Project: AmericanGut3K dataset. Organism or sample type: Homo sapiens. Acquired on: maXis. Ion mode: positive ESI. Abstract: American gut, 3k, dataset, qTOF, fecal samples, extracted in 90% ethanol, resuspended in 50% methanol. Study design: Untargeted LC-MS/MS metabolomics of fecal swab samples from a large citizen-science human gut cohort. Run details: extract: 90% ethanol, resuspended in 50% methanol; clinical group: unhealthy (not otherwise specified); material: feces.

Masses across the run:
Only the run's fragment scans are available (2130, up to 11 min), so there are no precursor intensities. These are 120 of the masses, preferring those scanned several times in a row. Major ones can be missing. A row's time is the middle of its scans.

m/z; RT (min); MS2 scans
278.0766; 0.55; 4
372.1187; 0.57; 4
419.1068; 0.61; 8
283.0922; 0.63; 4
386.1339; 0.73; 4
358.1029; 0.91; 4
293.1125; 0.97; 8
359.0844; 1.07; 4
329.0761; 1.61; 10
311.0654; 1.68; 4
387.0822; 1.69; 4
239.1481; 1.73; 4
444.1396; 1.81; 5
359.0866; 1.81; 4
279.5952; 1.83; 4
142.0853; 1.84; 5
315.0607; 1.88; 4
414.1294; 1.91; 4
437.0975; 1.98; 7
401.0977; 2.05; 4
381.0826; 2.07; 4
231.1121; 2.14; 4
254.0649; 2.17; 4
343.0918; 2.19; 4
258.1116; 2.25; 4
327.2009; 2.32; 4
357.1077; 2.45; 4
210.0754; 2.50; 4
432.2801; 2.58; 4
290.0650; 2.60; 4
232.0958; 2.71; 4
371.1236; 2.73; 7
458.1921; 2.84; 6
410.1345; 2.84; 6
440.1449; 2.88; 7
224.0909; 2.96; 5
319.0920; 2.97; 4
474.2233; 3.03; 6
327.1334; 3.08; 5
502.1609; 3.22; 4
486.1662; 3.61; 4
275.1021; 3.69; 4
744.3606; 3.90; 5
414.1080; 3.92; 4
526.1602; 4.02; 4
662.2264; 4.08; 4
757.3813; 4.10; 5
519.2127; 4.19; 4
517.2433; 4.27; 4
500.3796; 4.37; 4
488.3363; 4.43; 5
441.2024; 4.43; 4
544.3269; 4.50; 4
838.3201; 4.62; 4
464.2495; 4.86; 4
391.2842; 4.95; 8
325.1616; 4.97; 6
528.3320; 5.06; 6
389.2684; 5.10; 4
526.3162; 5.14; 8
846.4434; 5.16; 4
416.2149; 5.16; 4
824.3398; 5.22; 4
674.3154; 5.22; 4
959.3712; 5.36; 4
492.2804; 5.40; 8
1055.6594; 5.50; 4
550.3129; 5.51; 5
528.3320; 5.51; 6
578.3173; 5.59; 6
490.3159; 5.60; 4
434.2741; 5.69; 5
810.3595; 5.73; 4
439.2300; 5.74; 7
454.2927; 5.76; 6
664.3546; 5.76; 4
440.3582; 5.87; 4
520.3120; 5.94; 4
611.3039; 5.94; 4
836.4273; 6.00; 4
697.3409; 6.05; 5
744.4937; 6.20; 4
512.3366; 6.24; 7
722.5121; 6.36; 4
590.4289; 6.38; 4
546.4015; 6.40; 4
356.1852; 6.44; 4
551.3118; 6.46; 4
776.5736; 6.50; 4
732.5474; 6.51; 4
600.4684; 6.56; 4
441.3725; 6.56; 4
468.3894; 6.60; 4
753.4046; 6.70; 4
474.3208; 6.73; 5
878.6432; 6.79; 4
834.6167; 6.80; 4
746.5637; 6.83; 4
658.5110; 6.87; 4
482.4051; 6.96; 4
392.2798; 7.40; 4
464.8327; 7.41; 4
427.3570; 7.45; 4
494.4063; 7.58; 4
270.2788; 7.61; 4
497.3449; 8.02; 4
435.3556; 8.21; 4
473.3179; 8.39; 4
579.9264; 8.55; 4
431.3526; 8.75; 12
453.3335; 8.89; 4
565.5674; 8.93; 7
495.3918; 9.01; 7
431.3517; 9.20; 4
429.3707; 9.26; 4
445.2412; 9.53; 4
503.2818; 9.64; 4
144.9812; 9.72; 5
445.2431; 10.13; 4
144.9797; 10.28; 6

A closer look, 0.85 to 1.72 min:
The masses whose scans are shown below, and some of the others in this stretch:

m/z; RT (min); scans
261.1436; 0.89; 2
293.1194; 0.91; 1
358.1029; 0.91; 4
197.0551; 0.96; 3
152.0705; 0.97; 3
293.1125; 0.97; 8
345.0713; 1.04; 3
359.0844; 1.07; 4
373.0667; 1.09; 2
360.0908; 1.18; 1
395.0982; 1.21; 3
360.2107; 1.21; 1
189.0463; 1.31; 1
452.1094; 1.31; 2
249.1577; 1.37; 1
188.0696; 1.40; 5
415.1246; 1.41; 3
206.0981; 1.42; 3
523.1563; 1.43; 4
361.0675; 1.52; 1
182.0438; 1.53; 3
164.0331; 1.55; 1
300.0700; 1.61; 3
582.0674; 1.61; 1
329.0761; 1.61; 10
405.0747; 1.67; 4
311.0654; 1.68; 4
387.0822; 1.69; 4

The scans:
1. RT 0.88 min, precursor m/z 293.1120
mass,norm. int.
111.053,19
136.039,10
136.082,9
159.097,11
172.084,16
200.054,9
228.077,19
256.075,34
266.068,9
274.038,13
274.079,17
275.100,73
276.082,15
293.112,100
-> Ion formula probably C14H17N2O5+. A better scan would help confirm this.

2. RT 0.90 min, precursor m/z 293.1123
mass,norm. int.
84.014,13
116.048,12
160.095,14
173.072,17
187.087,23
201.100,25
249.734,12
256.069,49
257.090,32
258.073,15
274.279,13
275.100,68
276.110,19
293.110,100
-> Mass differences fit H2O to 275.100, 2 H2O to 257.090. No formula scored well. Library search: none.

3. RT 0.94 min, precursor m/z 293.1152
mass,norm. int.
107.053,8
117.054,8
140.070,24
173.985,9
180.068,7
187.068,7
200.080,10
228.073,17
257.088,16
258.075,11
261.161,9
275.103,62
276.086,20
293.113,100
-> Ion formula probably C14H17N2O5+. A better scan would help confirm this.
Annotated peaks: 293.113 C14H17N2O5+ (precursor) | 276.086 C14H14NO5+ (loss of NH3) | 275.103 C14H15N2O4+ (loss of H2O) | 258.075 C14H12NO4+ (loss of H2O + NH3) | 228.073 C9H12N2O5+• | 180.068 C12H8N2+• | 140.070 C7H10NO2+ (loss of C7H7NO3) | 117.054 C5H9O3+ (loss of C9H8N2O2)

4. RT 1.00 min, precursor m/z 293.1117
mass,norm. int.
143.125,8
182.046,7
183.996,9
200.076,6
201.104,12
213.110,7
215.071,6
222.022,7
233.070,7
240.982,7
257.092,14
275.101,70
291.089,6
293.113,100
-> Likely formula C14H16N2O5 ([M+H]+, ion C14H17N2O5+). A better scan would help confirm this.
Annotated peaks: 293.113 C14H17N2O5+ (precursor) | 275.101 C14H15N2O4+ (loss of H2O) | 257.092 C14H13N2O3+ (loss of 2 H2O) | 215.071 C13H11O3+ (loss of CH6N2O2) | 182.046 C11H6N2O+•

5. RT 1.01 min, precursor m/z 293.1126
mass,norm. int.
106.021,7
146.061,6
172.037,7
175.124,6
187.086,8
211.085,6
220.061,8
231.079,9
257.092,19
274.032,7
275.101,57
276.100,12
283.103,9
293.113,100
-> Ion formula probably C14H17N2O5+.
Annotated peaks: 293.113 C14H17N2O5+ (precursor) | 275.101 C14H15N2O4+ (loss of H2O) | 257.092 C14H13N2O3+ (loss of 2 H2O) | 220.061 C11H10NO4+ (loss of C3H7NO) | 211.085 C13H11N2O+ | 187.086 C11H11N2O+ (loss of C3H6O4) | 172.037 C7H8O5+• | 146.061 C9H8NO+ (loss of C5H9NO4)

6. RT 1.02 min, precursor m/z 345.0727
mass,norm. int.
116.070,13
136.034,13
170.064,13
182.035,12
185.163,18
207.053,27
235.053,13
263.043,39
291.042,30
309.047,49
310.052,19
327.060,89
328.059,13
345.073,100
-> Composition C16H13N2O7+; not identified further. A better scan would help confirm this.

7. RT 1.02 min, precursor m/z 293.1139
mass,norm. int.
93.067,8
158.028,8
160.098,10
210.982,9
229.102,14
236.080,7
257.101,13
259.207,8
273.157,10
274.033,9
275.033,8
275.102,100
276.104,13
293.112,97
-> Likely formula C14H16N2O5 ([M+H]+, ion C14H17N2O5+). A better scan would help confirm this.
Annotated peaks: 293.112 C14H17N2O5+ (precursor) | 275.102 C14H15N2O4+ (loss of H2O)

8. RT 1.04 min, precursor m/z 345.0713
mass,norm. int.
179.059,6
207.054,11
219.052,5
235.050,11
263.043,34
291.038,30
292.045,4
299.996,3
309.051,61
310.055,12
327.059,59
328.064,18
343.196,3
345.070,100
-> Likely formula C16H12N2O7 ([M+H]+, ion C16H13N2O7+).
Annotated peaks: 345.070 C16H13N2O7+ (precursor) | 327.059 C16H11N2O6+ (loss of H2O) | 309.051 C16H9N2O5+ (loss of 2 H2O) | 292.045 C13H10NO7+ (loss of C3H3N) | 207.054 C13H7N2O+ (loss of C3H6O6) | 179.059 C12H7N2+ (loss of C4H6O7)

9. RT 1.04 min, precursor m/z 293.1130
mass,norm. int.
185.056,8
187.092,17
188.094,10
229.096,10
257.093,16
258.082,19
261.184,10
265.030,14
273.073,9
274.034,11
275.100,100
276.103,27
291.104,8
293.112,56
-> Likely formula C14H16N2O5 ([M+H]+, ion C14H17N2O5+).

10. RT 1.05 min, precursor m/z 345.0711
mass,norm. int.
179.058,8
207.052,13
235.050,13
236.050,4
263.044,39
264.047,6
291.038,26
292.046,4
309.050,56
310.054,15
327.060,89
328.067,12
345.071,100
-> Likely formula C16H12N2O7 ([M+H]+, ion C16H13N2O7+).
Annotated peaks: 345.071 C16H13N2O7+ (precursor) | 328.067 C16H12N2O6+• | 327.060 C16H11N2O6+ (loss of H2O) | 309.050 C16H9N2O5+ (loss of 2 H2O) | 292.046 C13H10NO7+ (loss of C3H3N) | 207.052 C10H9NO4+•

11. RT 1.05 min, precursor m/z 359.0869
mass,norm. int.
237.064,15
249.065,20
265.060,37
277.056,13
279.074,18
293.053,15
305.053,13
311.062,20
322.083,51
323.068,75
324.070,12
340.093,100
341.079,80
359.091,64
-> Mass differences fit 3 H2O to 305.053. No formula scored well. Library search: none.

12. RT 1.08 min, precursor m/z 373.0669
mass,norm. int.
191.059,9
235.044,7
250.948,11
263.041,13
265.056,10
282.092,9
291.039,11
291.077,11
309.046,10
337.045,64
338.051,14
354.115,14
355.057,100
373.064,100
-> Mass differences fit H2O to 355.057, 2 H2O to 337.045. Candidate ion formulas, none certain: C17H13N2O8+, score 0.75. The first would be C17H12N2O8 as [M+H]+. If C17H13N2O8+: assigned product ions: 355.057 C17H11N2O7+, 337.045 C17H9N2O6+. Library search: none.

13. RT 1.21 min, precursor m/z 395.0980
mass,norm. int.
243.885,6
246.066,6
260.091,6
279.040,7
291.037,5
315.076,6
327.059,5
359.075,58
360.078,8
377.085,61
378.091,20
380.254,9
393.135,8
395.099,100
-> Mass differences fit H2O to 377.085, 2 H2O to 359.075. Candidate ion formulas, none certain: C19H18ClF2N2O3+, score 0.51; C18H18F2N2O4P+, score 0.48. The first would be C19H17ClF2N2O3 as [M+H]+. If C19H18ClF2N2O3+: assigned product ions: 377.085 C19H16ClF2N2O2+, 359.075 C19H14ClF2N2O+, 291.037 C16H10ClF2O+, 246.066 C14H13ClNO+. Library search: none.

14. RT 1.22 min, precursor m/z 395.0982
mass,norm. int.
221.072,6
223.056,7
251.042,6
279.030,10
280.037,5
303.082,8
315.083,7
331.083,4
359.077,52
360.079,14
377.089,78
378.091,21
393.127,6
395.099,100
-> Ion formula probably C19H15N4O6+.
Annotated peaks: 395.099 C19H15N4O6+ (precursor) | 377.089 C19H13N4O5+ (loss of H2O) | 359.077 C19H11N4O4+ (loss of 2 H2O) | 331.083 C18H11N4O3+ (loss of CH2O2 + H2O)

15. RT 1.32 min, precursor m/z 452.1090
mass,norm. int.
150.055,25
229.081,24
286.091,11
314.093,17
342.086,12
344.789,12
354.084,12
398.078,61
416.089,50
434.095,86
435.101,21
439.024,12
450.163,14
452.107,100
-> Mass differences fit 2 H2O to 416.089, 3 H2O to 398.078. Candidate ion formulas, none certain: C22H18N3O8+, score 0.33. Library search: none.

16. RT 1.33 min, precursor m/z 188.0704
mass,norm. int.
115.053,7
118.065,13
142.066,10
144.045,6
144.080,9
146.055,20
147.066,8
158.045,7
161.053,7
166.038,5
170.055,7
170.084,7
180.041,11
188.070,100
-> Composition C11H10NO2+; not identified further.

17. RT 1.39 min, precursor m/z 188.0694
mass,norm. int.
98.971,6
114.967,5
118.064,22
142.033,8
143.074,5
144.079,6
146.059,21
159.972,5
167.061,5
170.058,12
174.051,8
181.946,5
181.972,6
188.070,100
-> Ion formula probably C11H10NO2+.

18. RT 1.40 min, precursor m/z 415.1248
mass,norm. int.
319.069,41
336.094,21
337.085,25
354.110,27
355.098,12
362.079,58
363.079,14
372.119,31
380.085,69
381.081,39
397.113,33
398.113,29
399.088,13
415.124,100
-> Mass differences fit H2O to 397.113, HNCO to 372.119. Candidate ion formulas, none certain: C19H19N4O7+, score 0.23. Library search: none.

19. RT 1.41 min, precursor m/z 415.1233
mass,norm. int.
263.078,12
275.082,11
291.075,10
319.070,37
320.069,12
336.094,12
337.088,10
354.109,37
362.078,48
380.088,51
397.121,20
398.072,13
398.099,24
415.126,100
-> Candidate ion formulas, none certain: C19H19N4O7+, score 0.23. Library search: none.

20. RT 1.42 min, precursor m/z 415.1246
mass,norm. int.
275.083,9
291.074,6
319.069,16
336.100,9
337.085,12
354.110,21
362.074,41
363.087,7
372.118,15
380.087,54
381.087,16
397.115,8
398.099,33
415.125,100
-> Mass differences fit NH3 to 398.099, H2O to 397.115, H2O + NH3 to 380.087, HNCO to 372.118. Candidate ion formulas, none certain: C21H24N2O3PS+, score 0.25. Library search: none.

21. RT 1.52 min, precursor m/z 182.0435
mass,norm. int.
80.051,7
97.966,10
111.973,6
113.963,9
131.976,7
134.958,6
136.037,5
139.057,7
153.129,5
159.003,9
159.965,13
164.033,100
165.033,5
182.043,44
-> Ion formula probably C8H8NO4+. A better scan would help confirm this.

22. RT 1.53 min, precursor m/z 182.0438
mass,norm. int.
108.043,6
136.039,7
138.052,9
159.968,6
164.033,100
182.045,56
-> Likely formula C8H7NO4 ([M+H]+, ion C8H8NO4+).
Annotated peaks: 182.045 C8H8NO4+ (precursor) | 164.033 C8H6NO3+ (loss of H2O) | 136.039 C7H6NO2+ (loss of CH2O2) | 108.043 C6H6NO+ (loss of C2H2O3)

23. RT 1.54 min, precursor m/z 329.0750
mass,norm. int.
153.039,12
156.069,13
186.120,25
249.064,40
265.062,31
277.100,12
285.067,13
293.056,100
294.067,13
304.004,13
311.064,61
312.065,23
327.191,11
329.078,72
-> Likely formula C16H12N2O6 ([M+H]+, ion C16H13N2O6+). A better scan would help confirm this.
Annotated peaks: 329.078 C16H13N2O6+ (precursor) | 311.064 C16H11N2O5+ (loss of H2O) | 293.056 C16H9N2O4+ (loss of 2 H2O) | 249.064 C15H9N2O2+ (loss of CH4O4) | 156.069 C10H8N2+•

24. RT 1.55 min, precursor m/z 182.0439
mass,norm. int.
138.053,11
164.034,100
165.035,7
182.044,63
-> Likely formula C8H7NO4 ([M+H]+, ion C8H8NO4+).
Annotated peaks: 182.044 C8H8NO4+ (precursor) | 164.034 C8H6NO3+ (loss of H2O)

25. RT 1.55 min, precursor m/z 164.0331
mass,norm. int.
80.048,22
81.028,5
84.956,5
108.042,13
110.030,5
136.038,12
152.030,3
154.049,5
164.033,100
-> Ion formula probably C8H6NO3+. This ion alone may not settle the call.

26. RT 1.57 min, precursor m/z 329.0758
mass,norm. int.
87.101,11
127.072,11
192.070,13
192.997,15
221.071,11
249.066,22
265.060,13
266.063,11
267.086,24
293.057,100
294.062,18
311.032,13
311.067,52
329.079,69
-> Mass differences fit CH2O2 + H2O to 265.060. Candidate ion formulas, none certain: C11H18N2NaO6S+, score 0.08. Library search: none.

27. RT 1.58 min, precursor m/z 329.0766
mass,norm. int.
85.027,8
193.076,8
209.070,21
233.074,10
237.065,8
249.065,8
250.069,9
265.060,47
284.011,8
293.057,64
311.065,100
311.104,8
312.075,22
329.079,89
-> Mass differences fit H2O to 311.065, CH2O2 + H2O to 265.060. Candidate ion formulas, none certain: C11H18N2NaO6S+, score 0.20. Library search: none.

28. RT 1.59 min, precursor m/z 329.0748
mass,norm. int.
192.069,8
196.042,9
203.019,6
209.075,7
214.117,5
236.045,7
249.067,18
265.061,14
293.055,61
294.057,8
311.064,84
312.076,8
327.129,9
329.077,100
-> Likely formula C16H12N2O6 ([M+H]+, ion C16H13N2O6+). A better scan would help confirm this.
Annotated peaks: 329.077 C16H13N2O6+ (precursor) | 311.064 C16H11N2O5+ (loss of H2O) | 293.055 C16H9N2O4+ (loss of 2 H2O) | 265.061 C15H9N2O3+ (loss of CH2O2 + H2O) | 249.067 C15H9N2O2+ (loss of CH4O4) | 192.069 C13H8N2+•

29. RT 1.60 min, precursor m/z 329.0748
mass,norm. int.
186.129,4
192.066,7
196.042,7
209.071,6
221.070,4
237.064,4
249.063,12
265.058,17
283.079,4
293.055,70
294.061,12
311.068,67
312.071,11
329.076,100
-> Likely formula C16H12N2O6 ([M+H]+, ion C16H13N2O6+).
Annotated peaks: 329.076 C16H13N2O6+ (precursor) | 293.055 C16H9N2O4+ (loss of 2 H2O) | 265.058 C12H11NO6+• | 249.063 C12H11NO5+• | 221.070 C14H9N2O+ (loss of C2H4O5) | 209.071 C13H9N2O+ (loss of C3H4O5) | 192.066 C10H10NO3+ (loss of C6H3NO3)
Structure candidates for C16H12N2O6 [M+H]+, most likely first: Actinocin, Cc1c2oc3c(C)ccc(C(=O)O)c3nc-2c(C(=O)O)c(N)c1=O 11% | not listed 89%

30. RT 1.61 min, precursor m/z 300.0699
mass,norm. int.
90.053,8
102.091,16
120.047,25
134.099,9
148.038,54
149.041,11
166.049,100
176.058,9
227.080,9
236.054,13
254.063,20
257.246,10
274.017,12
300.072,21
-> Tentatively 2-(4,5-dimethoxy-2-nitrophenyl)butanedioic acid, COc1cc(C(CC(=O)O)C(=O)O)c([N+](=O)[O-])cc1OC (C12H13NO8, [M+H]+).

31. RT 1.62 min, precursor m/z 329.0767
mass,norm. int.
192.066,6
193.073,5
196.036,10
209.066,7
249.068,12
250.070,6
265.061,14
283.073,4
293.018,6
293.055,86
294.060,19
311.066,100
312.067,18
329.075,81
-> Likely formula C16H12N2O6 ([M+H]+, ion C16H13N2O6+).
Annotated peaks: 329.075 C16H13N2O6+ (precursor) | 311.066 C16H11N2O5+ (loss of H2O) | 293.055 C16H9N2O4+ (loss of 2 H2O) | 265.061 C15H9N2O3+ (loss of CH2O2 + H2O) | 196.036 C9H8O5+• | 192.066 C10H10NO3+ (loss of C6H3NO3)
Structure candidates for C16H12N2O6 [M+H]+, most likely first: Actinocin, Cc1c2oc3c(C)ccc(C(=O)O)c3nc-2c(C(=O)O)c(N)c1=O 11% | not listed 89%

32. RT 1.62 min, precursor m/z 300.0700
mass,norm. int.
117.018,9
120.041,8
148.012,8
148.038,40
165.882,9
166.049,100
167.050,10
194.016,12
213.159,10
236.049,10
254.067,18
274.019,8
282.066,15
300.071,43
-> Ion formula probably C12H14NO8+.
Annotated peaks: 300.071 C12H14NO8+ (precursor) | 254.067 C11H12NO6+ (loss of CH2O2) | 166.049 C8H8NO3+ (loss of C4H6O5) | 148.038 C8H6NO2+ (loss of C4H8O6) | 117.018 C4H5O4+ (loss of C8H9NO4)
Structure candidates for C12H13NO8 [M+H]+, most likely first: 2-(4,5-dimethoxy-2-nitrophenyl)butanedioic acid, COc1cc(C(CC(=O)O)C(=O)O)c([N+](=O)[O-])cc1OC 38% | not listed 62%

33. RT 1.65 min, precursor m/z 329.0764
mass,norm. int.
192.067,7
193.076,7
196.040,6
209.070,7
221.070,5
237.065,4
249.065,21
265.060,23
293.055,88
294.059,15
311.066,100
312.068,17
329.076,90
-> Likely formula C16H12N2O6 ([M+H]+, ion C16H13N2O6+).
Annotated peaks: 329.076 C16H13N2O6+ (precursor) | 311.066 C16H11N2O5+ (loss of H2O) | 293.055 C16H9N2O4+ (loss of 2 H2O) | 265.060 C15H9N2O3+ (loss of CH2O2 + H2O) | 249.065 C15H9N2O2+ (loss of CH4O4) | 237.065 C14H9N2O2+ (loss of C2H4O4) | 221.070 C14H9N2O+ (loss of C2H4O5) | 209.070 C13H9N2O+ (loss of C3H4O5) | 193.076 C13H9N2+ (loss of C3H4O6)
Structure candidates for C16H12N2O6 [M+H]+, most likely first: Actinocin, Cc1c2oc3c(C)ccc(C(=O)O)c3nc-2c(C(=O)O)c(N)c1=O 11% | not listed 89%

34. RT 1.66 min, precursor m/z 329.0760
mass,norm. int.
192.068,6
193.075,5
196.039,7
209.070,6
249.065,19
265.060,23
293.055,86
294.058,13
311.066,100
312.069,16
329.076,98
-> Likely formula C16H12N2O6 ([M+H]+, ion C16H13N2O6+).
Annotated peaks: 329.076 C16H13N2O6+ (precursor) | 311.066 C16H11N2O5+ (loss of H2O) | 293.055 C16H9N2O4+ (loss of 2 H2O) | 265.060 C15H9N2O3+ (loss of CH2O2 + H2O) | 249.065 C15H9N2O2+ (loss of CH4O4) | 209.070 C13H9N2O+ (loss of C3H4O5) | 193.075 C13H9N2+ (loss of C3H4O6)
Structure candidates for C16H12N2O6 [M+H]+, most likely first: Actinocin, Cc1c2oc3c(C)ccc(C(=O)O)c3nc-2c(C(=O)O)c(N)c1=O 11% | not listed 89%

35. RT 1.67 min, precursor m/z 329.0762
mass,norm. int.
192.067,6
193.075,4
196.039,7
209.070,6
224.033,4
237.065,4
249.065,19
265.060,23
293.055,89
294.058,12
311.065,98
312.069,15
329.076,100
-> Likely formula C16H12N2O6 ([M+H]+, ion C16H13N2O6+).
Annotated peaks: 329.076 C16H13N2O6+ (precursor) | 311.065 C16H11N2O5+ (loss of H2O) | 293.055 C16H9N2O4+ (loss of 2 H2O) | 265.060 C15H9N2O3+ (loss of CH2O2 + H2O) | 249.065 C15H9N2O2+ (loss of CH4O4) | 237.065 C14H9N2O2+ (loss of C2H4O4) | 209.070 C13H9N2O+ (loss of C3H4O5) | 193.075 C13H9N2+ (loss of C3H4O6)
Structure candidates for C16H12N2O6 [M+H]+, most likely first: Actinocin, Cc1c2oc3c(C)ccc(C(=O)O)c3nc-2c(C(=O)O)c(N)c1=O 11% | not listed 89%

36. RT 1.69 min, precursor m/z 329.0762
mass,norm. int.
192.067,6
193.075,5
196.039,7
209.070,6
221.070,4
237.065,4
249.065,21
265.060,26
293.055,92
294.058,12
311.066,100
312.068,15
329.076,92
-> Composition C16H13N2O6+; not identified further.
Annotated peaks: 329.076 C16H13N2O6+ (precursor) | 311.066 C16H11N2O5+ (loss of H2O) | 293.055 C16H9N2O4+ (loss of 2 H2O) | 265.060 C15H9N2O3+ (loss of CH2O2 + H2O) | 249.065 C15H9N2O2+ (loss of CH4O4) | 237.065 C14H9N2O2+ (loss of C2H4O4) | 221.070 C14H9N2O+ (loss of C2H4O5) | 209.070 C13H9N2O+ (loss of C3H4O5) | 193.075 C13H9N2+ (loss of C3H4O6)

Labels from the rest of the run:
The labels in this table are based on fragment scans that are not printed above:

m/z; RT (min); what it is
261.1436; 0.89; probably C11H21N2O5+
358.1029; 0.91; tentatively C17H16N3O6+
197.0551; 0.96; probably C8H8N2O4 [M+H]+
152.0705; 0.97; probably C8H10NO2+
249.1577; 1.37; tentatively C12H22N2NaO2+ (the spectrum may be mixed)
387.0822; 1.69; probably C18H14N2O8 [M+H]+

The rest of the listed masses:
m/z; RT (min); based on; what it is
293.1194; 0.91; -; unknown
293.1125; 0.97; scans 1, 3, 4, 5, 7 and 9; probably C14H16N2O5 [M+H]+
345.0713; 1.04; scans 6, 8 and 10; probably C16H12N2O7 [M+H]+
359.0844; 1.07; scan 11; unknown
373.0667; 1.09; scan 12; unknown
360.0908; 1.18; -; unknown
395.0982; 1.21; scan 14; tentatively C19H15N4O6+
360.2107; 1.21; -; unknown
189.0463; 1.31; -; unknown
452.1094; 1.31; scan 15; unknown
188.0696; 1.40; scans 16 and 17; probably C11H10NO2+
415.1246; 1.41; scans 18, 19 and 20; unknown
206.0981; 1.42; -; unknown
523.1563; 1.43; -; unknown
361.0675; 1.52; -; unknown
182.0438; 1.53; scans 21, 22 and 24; probably C8H7NO4 [M+H]+
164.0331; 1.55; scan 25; tentatively C8H6NO3+
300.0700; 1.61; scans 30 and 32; tentatively 2-(4,5-dimethoxy-2-nitrophenyl)butanedioic acid, C12H13NO8 [M+H]+
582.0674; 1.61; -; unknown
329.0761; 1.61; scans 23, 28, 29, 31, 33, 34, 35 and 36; probably C16H12N2O6 [M+H]+
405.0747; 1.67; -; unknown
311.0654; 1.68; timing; probably [M+H-H2O]+ of the molecule that gives 329.0761 (C16H12N2O6)

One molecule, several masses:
- At 1.61 min, 2 masses probably come from one molecule, C16H12N2O6: 329.0761 [M+H]+ and 311.0654 [M+H-H2O]+.